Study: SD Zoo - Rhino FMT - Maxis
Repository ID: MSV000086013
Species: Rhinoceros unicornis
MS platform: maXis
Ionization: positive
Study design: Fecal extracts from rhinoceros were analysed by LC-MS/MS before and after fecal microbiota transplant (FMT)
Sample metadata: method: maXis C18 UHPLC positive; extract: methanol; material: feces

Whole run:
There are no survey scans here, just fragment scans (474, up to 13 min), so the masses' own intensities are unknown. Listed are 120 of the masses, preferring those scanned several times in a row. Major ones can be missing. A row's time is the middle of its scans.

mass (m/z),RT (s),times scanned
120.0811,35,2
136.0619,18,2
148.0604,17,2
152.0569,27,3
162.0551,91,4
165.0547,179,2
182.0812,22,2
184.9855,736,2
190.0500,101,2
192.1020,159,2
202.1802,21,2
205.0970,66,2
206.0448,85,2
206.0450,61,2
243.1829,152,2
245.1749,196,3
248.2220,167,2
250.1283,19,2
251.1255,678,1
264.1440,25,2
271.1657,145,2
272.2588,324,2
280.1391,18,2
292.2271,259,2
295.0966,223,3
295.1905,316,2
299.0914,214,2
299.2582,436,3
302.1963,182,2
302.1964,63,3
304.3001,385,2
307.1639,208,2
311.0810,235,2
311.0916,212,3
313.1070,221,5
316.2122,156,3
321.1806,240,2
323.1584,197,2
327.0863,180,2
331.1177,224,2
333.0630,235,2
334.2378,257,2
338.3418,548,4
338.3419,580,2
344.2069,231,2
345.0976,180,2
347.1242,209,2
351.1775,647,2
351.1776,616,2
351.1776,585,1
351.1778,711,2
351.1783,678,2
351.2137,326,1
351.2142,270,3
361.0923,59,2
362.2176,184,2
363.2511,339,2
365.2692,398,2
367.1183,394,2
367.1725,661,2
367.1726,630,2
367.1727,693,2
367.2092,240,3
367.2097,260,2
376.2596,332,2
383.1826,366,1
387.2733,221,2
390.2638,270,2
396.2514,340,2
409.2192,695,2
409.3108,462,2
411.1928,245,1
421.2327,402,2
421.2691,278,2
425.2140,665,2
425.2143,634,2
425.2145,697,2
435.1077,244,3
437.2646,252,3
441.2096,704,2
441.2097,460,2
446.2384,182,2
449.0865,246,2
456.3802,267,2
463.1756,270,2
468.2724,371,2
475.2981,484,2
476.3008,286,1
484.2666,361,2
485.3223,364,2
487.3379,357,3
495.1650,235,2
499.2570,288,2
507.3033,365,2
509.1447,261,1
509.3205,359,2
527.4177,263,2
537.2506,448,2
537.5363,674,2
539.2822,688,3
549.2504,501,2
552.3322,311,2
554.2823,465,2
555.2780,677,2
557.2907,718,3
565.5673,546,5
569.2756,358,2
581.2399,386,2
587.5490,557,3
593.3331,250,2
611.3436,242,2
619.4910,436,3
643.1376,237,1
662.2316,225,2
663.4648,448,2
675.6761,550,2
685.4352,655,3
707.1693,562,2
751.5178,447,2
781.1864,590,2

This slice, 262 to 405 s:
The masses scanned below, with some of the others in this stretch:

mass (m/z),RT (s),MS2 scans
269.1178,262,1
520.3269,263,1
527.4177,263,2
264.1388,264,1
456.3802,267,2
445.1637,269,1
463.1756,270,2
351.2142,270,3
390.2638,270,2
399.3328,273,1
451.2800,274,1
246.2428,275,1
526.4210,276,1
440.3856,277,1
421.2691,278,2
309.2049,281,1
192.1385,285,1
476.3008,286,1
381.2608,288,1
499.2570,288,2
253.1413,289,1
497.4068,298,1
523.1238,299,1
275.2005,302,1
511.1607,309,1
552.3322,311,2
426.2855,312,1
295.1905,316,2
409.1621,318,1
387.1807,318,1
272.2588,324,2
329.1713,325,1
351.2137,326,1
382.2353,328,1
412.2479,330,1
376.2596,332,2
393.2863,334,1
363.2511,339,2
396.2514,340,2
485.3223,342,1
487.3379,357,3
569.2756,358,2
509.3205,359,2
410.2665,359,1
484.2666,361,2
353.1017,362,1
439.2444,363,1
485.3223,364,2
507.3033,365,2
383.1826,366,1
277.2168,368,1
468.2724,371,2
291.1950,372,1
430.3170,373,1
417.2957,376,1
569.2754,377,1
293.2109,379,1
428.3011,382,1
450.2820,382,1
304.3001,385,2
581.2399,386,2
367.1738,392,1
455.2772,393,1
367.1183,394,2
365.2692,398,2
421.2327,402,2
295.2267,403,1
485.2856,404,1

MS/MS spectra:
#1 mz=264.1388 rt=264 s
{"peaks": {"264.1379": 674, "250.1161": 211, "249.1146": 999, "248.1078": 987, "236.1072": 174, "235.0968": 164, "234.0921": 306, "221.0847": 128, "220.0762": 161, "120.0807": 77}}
Likely calcium adduct ion: CaC14H24O2+.

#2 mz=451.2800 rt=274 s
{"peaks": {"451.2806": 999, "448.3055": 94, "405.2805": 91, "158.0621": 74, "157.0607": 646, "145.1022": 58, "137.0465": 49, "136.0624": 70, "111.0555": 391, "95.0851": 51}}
Best ion formula, uncertain: C24H39N2O6+. This scan alone may not settle the call.
Peak assignments: 95.0851: C7H11+; 111.0555: C5H7N2O+; 136.0624: C7H8N2O+•; 145.1022: C11H13+; 157.0607: C6H9N2O3+; 451.2806: C24H39N2O6+ (precursor)

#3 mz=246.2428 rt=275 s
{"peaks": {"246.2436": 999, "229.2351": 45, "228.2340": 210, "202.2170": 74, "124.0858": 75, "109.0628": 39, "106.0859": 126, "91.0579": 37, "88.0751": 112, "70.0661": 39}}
Ion formula C14H32NO2+; adduct and structure open. This scan alone may not settle the call.

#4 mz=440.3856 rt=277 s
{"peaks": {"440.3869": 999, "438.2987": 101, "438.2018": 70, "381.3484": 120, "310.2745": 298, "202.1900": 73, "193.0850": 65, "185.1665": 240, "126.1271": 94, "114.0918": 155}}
By mass alone: 114.0918 C6H12NO+. Formula: undetermined. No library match.

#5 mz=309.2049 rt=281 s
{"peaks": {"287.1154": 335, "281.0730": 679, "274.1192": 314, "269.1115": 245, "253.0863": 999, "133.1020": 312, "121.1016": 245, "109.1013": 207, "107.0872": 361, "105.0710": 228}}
By mass alone: 133.1020 C10H13+, 121.1016 C9H13+, 109.1013 C8H13+. Formula: undetermined. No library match.

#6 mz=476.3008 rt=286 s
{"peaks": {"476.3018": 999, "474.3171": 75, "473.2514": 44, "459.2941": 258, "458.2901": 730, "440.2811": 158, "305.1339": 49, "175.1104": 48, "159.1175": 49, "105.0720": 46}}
Ion C27H42NO6+, likely [M+H]+ of C27H41NO6; structure open.
Peak assignments: 159.1175: C12H15+; 440.2811: C27H38NO4+; 458.2901: C27H40NO5+; 476.3018: C27H42NO6+ (precursor)

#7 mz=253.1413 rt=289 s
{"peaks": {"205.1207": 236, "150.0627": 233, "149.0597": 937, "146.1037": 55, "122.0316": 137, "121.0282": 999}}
Best ion formula, uncertain: C12H22NaO4+. Another ion of the same compound would help confirm this.

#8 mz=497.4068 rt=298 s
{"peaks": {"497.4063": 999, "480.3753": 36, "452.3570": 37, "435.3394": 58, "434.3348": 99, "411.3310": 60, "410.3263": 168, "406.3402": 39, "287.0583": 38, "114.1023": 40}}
By mass alone: 114.1023 C5H12N3+. Formula: undetermined. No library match.

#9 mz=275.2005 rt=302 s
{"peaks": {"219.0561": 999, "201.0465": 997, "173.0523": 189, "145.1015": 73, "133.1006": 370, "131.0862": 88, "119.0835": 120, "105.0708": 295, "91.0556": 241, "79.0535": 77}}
Best ion formula, uncertain: C18H27O2+. The call may need more than this one scan. Some main peaks are unassigned, so the spectrum may be mixed.

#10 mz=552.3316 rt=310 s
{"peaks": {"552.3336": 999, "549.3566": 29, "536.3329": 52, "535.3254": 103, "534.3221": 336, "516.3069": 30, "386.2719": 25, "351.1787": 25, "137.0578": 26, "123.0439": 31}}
Best ion formula, uncertain: C33H46NO6+. This scan alone may not settle the call.
Peak assignments: 123.0439: C7H7O2+; 534.3221: C33H44NO5+; 552.3336: C33H46NO6+ (precursor)

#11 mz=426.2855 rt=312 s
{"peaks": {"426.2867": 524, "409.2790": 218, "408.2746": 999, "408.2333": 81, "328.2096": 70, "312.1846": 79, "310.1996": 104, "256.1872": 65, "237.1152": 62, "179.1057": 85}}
Ion C23H40NO6+, likely [M+H]+ of C23H39NO6; structure open. This scan alone may not settle the call.
Chance of each structure for C23H39NO6 [M+H]+: Prostaglandin E2 serinol amide, CCCCCC(O)C=CC1C(O)CC(=O)C1CC=CCCCC(=O)NC(CO)CO (36%); something else (64%)
Peak assignments: 408.2746: C23H38NO5+; 426.2867: C23H40NO6+ (precursor)

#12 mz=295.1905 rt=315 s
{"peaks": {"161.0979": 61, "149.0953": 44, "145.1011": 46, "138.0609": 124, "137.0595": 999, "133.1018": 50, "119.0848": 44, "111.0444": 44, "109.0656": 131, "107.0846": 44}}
Ion C17H27O4+, likely [M+H]+ of C17H26O4; structure open.
Peak assignments: 109.0656: C7H9O+; 111.0444: C6H7O2+; 119.0848: C9H11+; 133.1018: C10H13+; 137.0595: C8H9O2+; 145.1011: C11H13+; 149.0953: C10H13O+

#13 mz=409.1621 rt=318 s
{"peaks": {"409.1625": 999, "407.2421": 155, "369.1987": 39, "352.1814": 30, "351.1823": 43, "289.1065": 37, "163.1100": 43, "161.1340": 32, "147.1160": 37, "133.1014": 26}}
Best ion formula, uncertain: C22H26NaO6+. This scan alone may not settle the call.

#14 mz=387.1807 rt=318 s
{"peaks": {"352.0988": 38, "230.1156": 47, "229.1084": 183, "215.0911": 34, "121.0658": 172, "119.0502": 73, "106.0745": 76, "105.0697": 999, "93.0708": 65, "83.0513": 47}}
[M+H]+ of C22H26O6; best candidate, uncertain: Cc1ccc(C2OC3COC(c4ccc(C)cc4)OC3C(C(O)CO)O2)cc1. This scan alone may not settle the call.
Chance of each structure for C22H26O6 [M+H]+: Cc1ccc(C2OC3COC(c4ccc(C)cc4)OC3C(C(O)CO)O2)cc1 (60%); Cc1ccccc1C1OC2COC(c3ccccc3C)OC2C(C(O)CO)O1 (3%); something else (37%)
Peak assignments: 93.0708: C7H9+; 105.0697: C8H9+; 119.0502: C8H7O+; 121.0658: C8H9O+

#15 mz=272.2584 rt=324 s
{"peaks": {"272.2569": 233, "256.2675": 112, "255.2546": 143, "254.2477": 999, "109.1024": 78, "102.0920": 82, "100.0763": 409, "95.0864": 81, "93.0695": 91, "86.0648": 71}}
Ion C16H34NO2+, likely [M+H]+ of C16H33NO2; structure open.
Chance of each structure for C16H33NO2 [M+H]+: CCCCCCCCCCCCN1CCOC(O)C1 (in silico) (11%); something else (89%)
Peak assignments: 93.0695: C7H9+; 95.0864: C7H11+; 100.0763: C5H10NO+; 102.0920: C5H12NO+; 254.2477: C16H32NO+; 272.2569: C16H34NO2+ (precursor)

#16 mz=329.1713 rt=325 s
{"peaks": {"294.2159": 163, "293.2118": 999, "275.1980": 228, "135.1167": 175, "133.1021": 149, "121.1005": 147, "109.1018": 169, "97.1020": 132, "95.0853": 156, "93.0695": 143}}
By mass alone: 135.1167 C10H15+, 109.1018 C8H13+, 95.0853 C7H11+, 93.0695 C7H9+. Formula: undetermined. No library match.

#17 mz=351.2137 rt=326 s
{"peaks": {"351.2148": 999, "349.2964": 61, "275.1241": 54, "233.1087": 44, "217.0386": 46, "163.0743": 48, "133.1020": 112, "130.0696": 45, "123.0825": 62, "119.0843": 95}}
Best ion formula, uncertain: C18H32NaO5+. Another ion of the same compound would help confirm this.

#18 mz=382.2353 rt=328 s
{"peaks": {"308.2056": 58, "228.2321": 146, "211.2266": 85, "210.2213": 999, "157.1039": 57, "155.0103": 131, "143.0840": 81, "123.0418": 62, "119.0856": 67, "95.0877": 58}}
By mass alone: 119.0856 C9H11+. Candidate ion formulas, none certain: C17H37NO6P+, score 0.20. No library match.

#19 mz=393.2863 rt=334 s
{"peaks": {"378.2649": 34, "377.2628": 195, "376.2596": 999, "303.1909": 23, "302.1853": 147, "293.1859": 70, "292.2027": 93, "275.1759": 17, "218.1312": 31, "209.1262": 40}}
[M+NH4]+ of C21H33N3O3; best candidate, uncertain: CC(C)(C)C(=O)Nc1cc(NC(=O)C(C)(C)C)cc(NC(=O)C(C)(C)C)c1.
Chance of each structure for C21H33N3O3 [M+NH4]+: CC(C)(C)C(=O)Nc1cc(NC(=O)C(C)(C)C)cc(NC(=O)C(C)(C)C)c1 (67%); N-[3,5-bis(2-methylbutanoylamino)phenyl]-2-methylbutanamide, CCC(C)C(=O)Nc1cc(NC(=O)C(C)CC)cc(NC(=O)C(C)CC)c1 (5%); something else (28%)
Peak assignments: 292.2027: C16H26N3O2+; 293.1859: C16H25N2O3+; 376.2596: C21H34N3O3+

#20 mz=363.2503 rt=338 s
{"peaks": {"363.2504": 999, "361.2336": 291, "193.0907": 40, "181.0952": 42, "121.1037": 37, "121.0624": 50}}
Best ion formula, uncertain: C20H36NaO4+.

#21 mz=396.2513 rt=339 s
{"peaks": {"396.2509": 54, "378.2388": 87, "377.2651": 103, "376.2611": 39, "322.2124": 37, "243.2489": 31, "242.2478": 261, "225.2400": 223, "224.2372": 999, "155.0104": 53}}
Best ion formula, uncertain: C18H39NO6P+. This scan alone may not settle the call.
Peak assignments: 155.0104: C3H8O5P+; 224.2372: C15H30N+; 242.2478: C15H32NO+; 396.2509: C18H39NO6P+ (precursor)

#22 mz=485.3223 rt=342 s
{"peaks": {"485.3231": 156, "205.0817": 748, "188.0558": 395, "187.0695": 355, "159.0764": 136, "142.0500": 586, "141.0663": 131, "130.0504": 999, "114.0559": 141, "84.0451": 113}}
Tentatively O=CCCCCCCCCCCCCCCCCC(=O)NC(CCC(=O)NCC(=O)O)C(=O)O or a related isomer (C25H44N2O7, [M+H]+).
Chance of each structure for C25H44N2O7 [M+H]+: O=CCCCCCCCCCCCCCCCCC(=O)NC(CCC(=O)NCC(=O)O)C(=O)O (40%); something else (60%)
Peak assignments: 84.0451: C4H6NO+; 114.0559: C5H8NO2+; 130.0504: C5H8NO3+; 141.0663: C6H9N2O2+; 142.0500: C6H8NO3+; 159.0764: C6H11N2O3+; 188.0558: C7H10NO5+; 205.0817: C7H13N2O5+; 485.3231: C25H45N2O7+ (precursor)

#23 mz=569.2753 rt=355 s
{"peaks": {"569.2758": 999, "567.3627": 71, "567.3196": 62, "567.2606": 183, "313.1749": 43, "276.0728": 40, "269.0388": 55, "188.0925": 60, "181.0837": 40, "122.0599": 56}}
By mass alone: 122.0599 C7H8NO+. Formula: undetermined. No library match.

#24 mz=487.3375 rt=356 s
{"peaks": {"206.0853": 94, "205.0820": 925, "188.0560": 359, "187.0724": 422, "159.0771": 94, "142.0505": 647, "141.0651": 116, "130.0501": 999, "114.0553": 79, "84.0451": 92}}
Ion C25H47N2O7+, likely [M+H]+ of C25H46N2O7; structure open.
Chance of each structure for C25H46N2O7 [M+H]+: CCCCCCC(O)CCCCCCCCCCC(=O)NC(CCC(=O)NCC(=O)O)C(=O)O (in silico) (17%); something else (83%)
Peak assignments: 84.0451: C4H6NO+; 114.0553: C5H8NO2+; 130.0501: C5H8NO3+; 141.0651: C6H9N2O2+; 142.0505: C6H8NO3+; 159.0771: C6H11N2O3+; 187.0724: C7H11N2O4+; 188.0560: C7H10NO5+; 205.0820: C7H13N2O5+

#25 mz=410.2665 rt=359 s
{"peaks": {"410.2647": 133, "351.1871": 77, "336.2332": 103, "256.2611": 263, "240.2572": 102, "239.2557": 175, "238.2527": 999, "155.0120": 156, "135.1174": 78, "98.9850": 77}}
Likely the lipid LPE O-14:1 (C19H40NO6P, [M+H]+). This scan alone may not settle the call.
Peak assignments: 98.9850: H4O4P+; 135.1174: C10H15+; 238.2527: C16H32N+; 410.2647: C19H41NO6P+ (precursor)

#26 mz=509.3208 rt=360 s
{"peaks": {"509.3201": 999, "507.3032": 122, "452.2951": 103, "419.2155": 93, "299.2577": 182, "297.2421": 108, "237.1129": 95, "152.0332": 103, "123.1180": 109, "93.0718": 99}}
Elutes with scan 24, and the two masses fit one molecule, C25H46N2O7, as [M+H]+ there and [M+Na]+ here. That would make the ion C25H46N2NaO7+.

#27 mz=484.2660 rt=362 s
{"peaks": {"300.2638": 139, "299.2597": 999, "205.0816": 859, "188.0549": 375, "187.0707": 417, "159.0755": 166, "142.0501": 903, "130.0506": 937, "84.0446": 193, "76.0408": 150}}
Best ion formula, uncertain: C21H43NO9P+. This scan alone may not settle the call.

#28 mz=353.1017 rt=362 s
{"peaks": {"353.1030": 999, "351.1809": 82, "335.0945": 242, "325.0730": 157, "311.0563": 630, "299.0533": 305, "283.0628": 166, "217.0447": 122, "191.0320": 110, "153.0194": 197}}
Ion C20H17O6+, likely [M+H]+ of C20H16O6; structure open.

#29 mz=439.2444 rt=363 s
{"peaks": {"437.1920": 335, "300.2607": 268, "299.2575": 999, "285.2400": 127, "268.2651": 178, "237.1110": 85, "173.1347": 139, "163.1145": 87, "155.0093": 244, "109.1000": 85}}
Formula: undetermined. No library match.

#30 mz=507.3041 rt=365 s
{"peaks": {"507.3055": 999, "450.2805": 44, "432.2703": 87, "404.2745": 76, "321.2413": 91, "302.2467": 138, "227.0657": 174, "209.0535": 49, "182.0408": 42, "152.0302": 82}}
Ion C25H44N2NaO7+, likely [M+Na]+ of C25H44N2O7; structure open. This scan alone may not settle the call.
Chance of each structure for C25H44N2O7 [M+Na]+: O=CCCCCCCCCCCCCCCCCC(=O)NC(CCC(=O)NCC(=O)O)C(=O)O (39%); something else (61%)
Peak assignments: 209.0535: C7H10N2NaO4+; 227.0657: C9H11N2O5+; 302.2467: C18H33NNaO+; 321.2413: C18H34NaO3+; 507.3055: C25H44N2NaO7+ (precursor)

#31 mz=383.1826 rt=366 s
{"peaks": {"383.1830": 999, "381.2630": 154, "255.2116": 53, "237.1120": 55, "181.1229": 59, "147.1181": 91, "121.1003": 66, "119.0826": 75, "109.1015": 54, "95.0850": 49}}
Best ion formula, uncertain: C21H28NaO5+.
Peak assignments: 95.0850: C7H11+; 109.1015: C8H13+; 181.1229: C11H17O2+; 237.1120: C13H17O4+; 255.2116: C19H27+; 383.1830: C21H28NaO5+ (precursor)

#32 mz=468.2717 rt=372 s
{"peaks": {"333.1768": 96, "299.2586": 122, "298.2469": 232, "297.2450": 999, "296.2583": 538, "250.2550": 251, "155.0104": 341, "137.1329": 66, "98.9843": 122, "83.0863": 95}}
Tentatively 2-(12-hydroxyoctadecanoylamino)pentanedioic acid, CCCCCCC(O)CCCCCCCCCCC(=O)NC(CCC(=O)O)C(=O)O or a related isomer (C23H43NO6, [M+K]+). Class: Carboxylic acids and derivatives. Another ion of the same compound would help confirm this.
Peak assignments: 83.0863: C6H11+; 98.9843: C2H4KO2+; 137.1329: C10H17+; 155.0104: C5H8KO3+; 296.2583: C18H34NO2+; 297.2450: C21H31N+•; 299.2586: C18H35O3+

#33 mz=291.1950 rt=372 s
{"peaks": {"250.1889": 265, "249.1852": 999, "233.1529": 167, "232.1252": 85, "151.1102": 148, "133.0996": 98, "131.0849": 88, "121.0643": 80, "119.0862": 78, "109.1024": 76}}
Precursor loses C2H2O to 249.1852. By mass alone: 119.0862 C9H11+. Candidate ion formulas, none certain: C18H27O3+, score 0.11. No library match.

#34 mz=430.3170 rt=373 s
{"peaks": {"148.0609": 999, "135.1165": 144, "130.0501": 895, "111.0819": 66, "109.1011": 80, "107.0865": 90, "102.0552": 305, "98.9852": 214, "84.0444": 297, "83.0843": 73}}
Appears at about the same time as scan 32, and the two masses fit one molecule, C23H43NO6, as [M+K]+ there and [M+H]+ here. Tentatively 2-(12-hydroxyoctadecanoylamino)pentanedioic acid, CCCCCCC(O)CCCCCCCCCCC(=O)NC(CCC(=O)O)C(=O)O or a related isomer (C23H43NO6, [M+H]+).
Chance of each structure for C23H43NO6 [M+H]+: 2-(12-hydroxyoctadecanoylamino)pentanedioic acid, CCCCCCC(O)CCCCCCCCCCC(=O)NC(CCC(=O)O)C(=O)O (33%); 3-hydroxyoctadecanoyl glutamic acid, CCCCCCCCCCCCCCCC(O)CC(=O)NC(CCC(=O)O)C(=O)O (in silico) (6%); something else (61%)
Peak assignments: 84.0444: C4H6NO+; 102.0552: C4H8NO2+; 107.0865: C8H11+; 109.1011: C8H13+; 130.0501: C5H8NO3+; 135.1165: C10H15+; 148.0609: C5H10NO4+

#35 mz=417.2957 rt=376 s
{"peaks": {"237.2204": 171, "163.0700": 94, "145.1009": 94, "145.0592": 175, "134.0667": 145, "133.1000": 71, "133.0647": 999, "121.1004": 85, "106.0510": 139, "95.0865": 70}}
By mass alone: 145.1009 C11H13+. Formula: undetermined. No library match.

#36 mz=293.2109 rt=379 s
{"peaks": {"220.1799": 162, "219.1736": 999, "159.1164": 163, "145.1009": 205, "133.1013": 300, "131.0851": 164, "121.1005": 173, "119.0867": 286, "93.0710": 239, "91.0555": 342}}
Ion formula C18H29O3+; adduct and structure open.
Peak assignments: 121.1005: C9H13+; 131.0851: C10H11+; 133.1013: C10H13+; 145.1009: C11H13+; 159.1164: C12H15+; 219.1736: C15H23O+

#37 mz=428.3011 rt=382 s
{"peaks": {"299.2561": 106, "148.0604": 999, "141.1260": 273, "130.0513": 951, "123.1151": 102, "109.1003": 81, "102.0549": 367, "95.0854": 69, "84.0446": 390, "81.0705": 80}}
By mass alone: 102.0549 C4H8NO2+, 95.0854 C7H11+, 84.0446 C4H6NO+, 81.0705 C6H9+. Often a marker: 84.0446 (glutamate or glutamine fragment); isomers are possible. Formula: undetermined. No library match.

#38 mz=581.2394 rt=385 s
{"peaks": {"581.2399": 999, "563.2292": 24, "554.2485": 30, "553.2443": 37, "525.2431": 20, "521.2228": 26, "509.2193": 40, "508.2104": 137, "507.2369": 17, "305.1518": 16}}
Ion formula C33H33N4O6+; adduct and structure open.
Chance of each structure for C33H32N4O6 [M+H]+: CCC1=C(C)c2cc3nc(cc4[nH]c(c5c6[nH]c(cc1n2)c(C)c6C(=O)OC5=O)C(CCC(=O)O)C4C)C(C)=C3C(C)=O (12%); CCC1=C(C)c2cc3nc(cc4[nH]c(c5c6[nH]c(cc1n2)c(C)c6C(=O)OC5=O)C(CCC(=O)OC)C4C)C(C)=C3C=O (12%); CCC1=C(C)c2cc3nc(cc4[nH]c(c5c6[nH]c(cc1n2)c(C)c6OC(=O)C5=O)C(CCC(=O)O)C4C)C(C)=C3C1CO1 (in silico) (6%); something else (70%)
Peak assignments: 305.1518: C19H19N3O+•; 508.2104: C30H28N4O4+•; 509.2193: C30H29N4O4+; 553.2443: C32H33N4O5+; 563.2292: C33H31N4O5+; 581.2399: C33H33N4O6+ (precursor)

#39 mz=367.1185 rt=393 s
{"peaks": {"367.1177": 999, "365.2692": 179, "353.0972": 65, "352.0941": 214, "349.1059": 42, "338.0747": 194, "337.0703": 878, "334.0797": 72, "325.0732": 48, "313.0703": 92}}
Ion C21H19O6+, likely [M+H]+ of C21H18O6; structure open.
Chance of each structure for C21H18O6 [M+H]+: COc1c(-c2ccc(O)cc2)oc2cc3c(c(O)c2c1=O)C=CC(C)(C)O3 (8%); COc1c(-c2ccc(O)cc2)oc2c3c(cc(O)c2c1=O)OC(C)(C)C=C3 (in silico) (4%); something else (88%)
Peak assignments: 313.0703: C17H13O6+; 337.0703: C19H13O6+; 352.0941: C20H16O6+•; 367.1177: C21H19O6+ (precursor)

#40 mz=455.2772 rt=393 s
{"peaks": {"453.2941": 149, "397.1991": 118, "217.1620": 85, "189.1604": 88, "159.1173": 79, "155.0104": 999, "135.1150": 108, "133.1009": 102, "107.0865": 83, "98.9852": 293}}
Ion C21H44O8P+, likely [M+H]+ of C21H43O8P; structure open. This scan alone may not settle the call.
Peak assignments: 98.9852: H4O4P+; 107.0865: C8H11+; 133.1009: C10H13+; 155.0104: C3H8O5P+; 159.1173: C12H15+; 397.1991: C17H34O8P+

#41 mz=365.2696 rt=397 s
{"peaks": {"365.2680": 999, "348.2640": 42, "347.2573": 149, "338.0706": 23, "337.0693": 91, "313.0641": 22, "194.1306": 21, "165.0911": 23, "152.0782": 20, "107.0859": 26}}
Best ion formula, uncertain: C22H37O4+.
Peak assignments: 107.0859: C8H11+; 165.0911: C10H13O2+; 194.1306: C12H18O2+•; 347.2573: C22H35O3+

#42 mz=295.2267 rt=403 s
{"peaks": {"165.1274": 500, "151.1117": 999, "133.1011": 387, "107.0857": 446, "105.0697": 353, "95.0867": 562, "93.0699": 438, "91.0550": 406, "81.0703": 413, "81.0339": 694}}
Tentatively the lipid FA 18:3;O (C18H30O3, [M+H]+).
Peak assignments: 81.0339: C5H5O+; 81.0703: C6H9+; 91.0550: C7H7+; 93.0699: C7H9+; 105.0697: C8H9+; 107.0857: C8H11+; 133.1011: C10H13+; 151.1117: C10H15O+; 165.1274: C11H17O+

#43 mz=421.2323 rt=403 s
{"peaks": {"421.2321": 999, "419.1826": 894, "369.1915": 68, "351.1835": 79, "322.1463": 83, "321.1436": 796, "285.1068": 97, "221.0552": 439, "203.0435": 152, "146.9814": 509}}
Ion formula C18H39NaO7P+; adduct and structure open. This scan alone may not settle the call.
Peak assignments: 146.9814: C2H5NaO4P+; 221.0552: C6H15NaO5P+; 321.1436: C12H27NaO6P+; 421.2321: C18H39NaO7P+ (precursor)

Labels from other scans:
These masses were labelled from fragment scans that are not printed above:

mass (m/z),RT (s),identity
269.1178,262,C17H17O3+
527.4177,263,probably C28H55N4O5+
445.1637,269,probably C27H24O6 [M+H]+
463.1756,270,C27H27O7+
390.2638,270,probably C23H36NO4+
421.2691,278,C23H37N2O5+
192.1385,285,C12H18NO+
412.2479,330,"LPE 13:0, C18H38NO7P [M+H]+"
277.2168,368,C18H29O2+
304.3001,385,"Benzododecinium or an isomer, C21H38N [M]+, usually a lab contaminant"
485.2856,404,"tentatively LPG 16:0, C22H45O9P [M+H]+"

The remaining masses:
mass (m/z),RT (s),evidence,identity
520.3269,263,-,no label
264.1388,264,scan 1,probably a calcium adduct ion
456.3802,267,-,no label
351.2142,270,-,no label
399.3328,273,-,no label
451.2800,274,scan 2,tentatively C24H39N2O6+
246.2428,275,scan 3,probably C14H32NO2+
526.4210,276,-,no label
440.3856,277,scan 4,no label
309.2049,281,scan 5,no label
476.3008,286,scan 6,probably C27H41NO6 [M+H]+
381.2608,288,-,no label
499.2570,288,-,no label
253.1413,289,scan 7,tentatively C12H22NaO4+
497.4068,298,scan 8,no label
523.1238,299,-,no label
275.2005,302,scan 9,tentatively C18H27O2+ (the spectrum may be mixed)
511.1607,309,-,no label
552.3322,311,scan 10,tentatively C33H46NO6+
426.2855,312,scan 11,probably C23H39NO6 [M+H]+
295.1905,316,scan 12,probably C17H26O4 [M+H]+
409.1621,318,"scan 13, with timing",probably [M+Na]+ of the molecule that gives 387.1807 (C22H26O6)
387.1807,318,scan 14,"tentatively Cc1ccc(C2OC3COC(c4ccc(C)cc4)OC3C(C(O)CO)O2)cc1, C22H26O6 [M+H]+"
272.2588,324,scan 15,probably C16H33NO2 [M+H]+
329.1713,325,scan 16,no label
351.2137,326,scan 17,tentatively C18H32NaO5+
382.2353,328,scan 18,no label
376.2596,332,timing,"probably [M+H]+ of the molecule that gives 393.2863 (C21H33N3O3), usually a lab contaminant"
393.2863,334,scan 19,"tentatively CC(C)(C)C(=O)Nc1cc(NC(=O)C(C)(C)C)cc(NC(=O)C(C)(C)C)c1, C21H33N3O3 [M+NH4]+, usually a lab contaminant"
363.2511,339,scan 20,tentatively C20H36NaO4+
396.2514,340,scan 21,tentatively C18H39NO6P+
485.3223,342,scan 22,"tentatively O=CCCCCCCCCCCCCCCCCC(=O)NC(CCC(=O)NCC(=O)O)C(=O)O or an isomer, C25H44N2O7 [M+H]+"
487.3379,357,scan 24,probably C25H46N2O7 [M+H]+
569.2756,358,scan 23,no label
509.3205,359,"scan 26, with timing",probably [M+Na]+ of the molecule that gives 487.3379 (C25H46N2O7)
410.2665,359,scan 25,"likely LPE O-14:1, C19H40NO6P [M+H]+"
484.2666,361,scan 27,tentatively C21H43NO9P+
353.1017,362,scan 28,probably C20H16O6 [M+H]+
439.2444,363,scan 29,no label
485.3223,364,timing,probably [M+H]+ of the molecule that gives 507.3033 (C25H44N2O7)
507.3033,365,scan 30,probably C25H44N2O7 [M+Na]+
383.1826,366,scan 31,tentatively C21H28NaO5+
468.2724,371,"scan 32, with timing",probably [M+K]+ of the molecule that gives 430.3170 (C23H43NO6)
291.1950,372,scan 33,no label
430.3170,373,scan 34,"tentatively 2-(12-hydroxyoctadecanoylamino)pentanedioic acid or an isomer, C23H43NO6 [M+H]+"
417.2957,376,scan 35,no label
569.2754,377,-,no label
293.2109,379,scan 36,C18H29O3+
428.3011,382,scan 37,no label
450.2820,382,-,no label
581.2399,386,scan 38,C33H33N4O6+
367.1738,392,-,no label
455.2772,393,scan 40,probably C21H43O8P [M+H]+
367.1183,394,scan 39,probably C21H18O6 [M+H]+
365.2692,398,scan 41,tentatively C22H37O4+
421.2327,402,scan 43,probably C18H39NaO7P+
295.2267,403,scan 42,"tentatively FA 18:3;O, C18H30O3 [M+H]+"

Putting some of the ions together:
- At 318 s, 2 masses probably come from one molecule, tentatively Cc1ccc(C2OC3COC(c4ccc(C)cc4)OC3C(C(O)CO)O2)cc1 (C22H26O6): 387.1807 [M+H]+ and 409.1621 [M+Na]+.
- At 334 s, 2 masses probably come from one molecule, tentatively CC(C)(C)C(=O)Nc1cc(NC(=O)C(C)(C)C)cc(NC(=O)C(C)(C)C)c1 (C21H33N3O3), usually a lab contaminant: 393.2863 [M+NH4]+ and 376.2596 [M+H]+.
- At 357 s, 2 masses probably come from one molecule, C25H46N2O7: 487.3379 [M+H]+ and 509.3205 [M+Na]+.
- At 365 s, 2 masses probably come from one molecule, C25H44N2O7: 507.3033 [M+Na]+ and 485.3223 [M+H]+.
- At 373 s, 2 masses probably come from one molecule, tentatively 2-(12-hydroxyoctadecanoylamino)pentanedioic acid or an isomer (C23H43NO6): 430.3170 [M+H]+ and 468.2724 [M+K]+.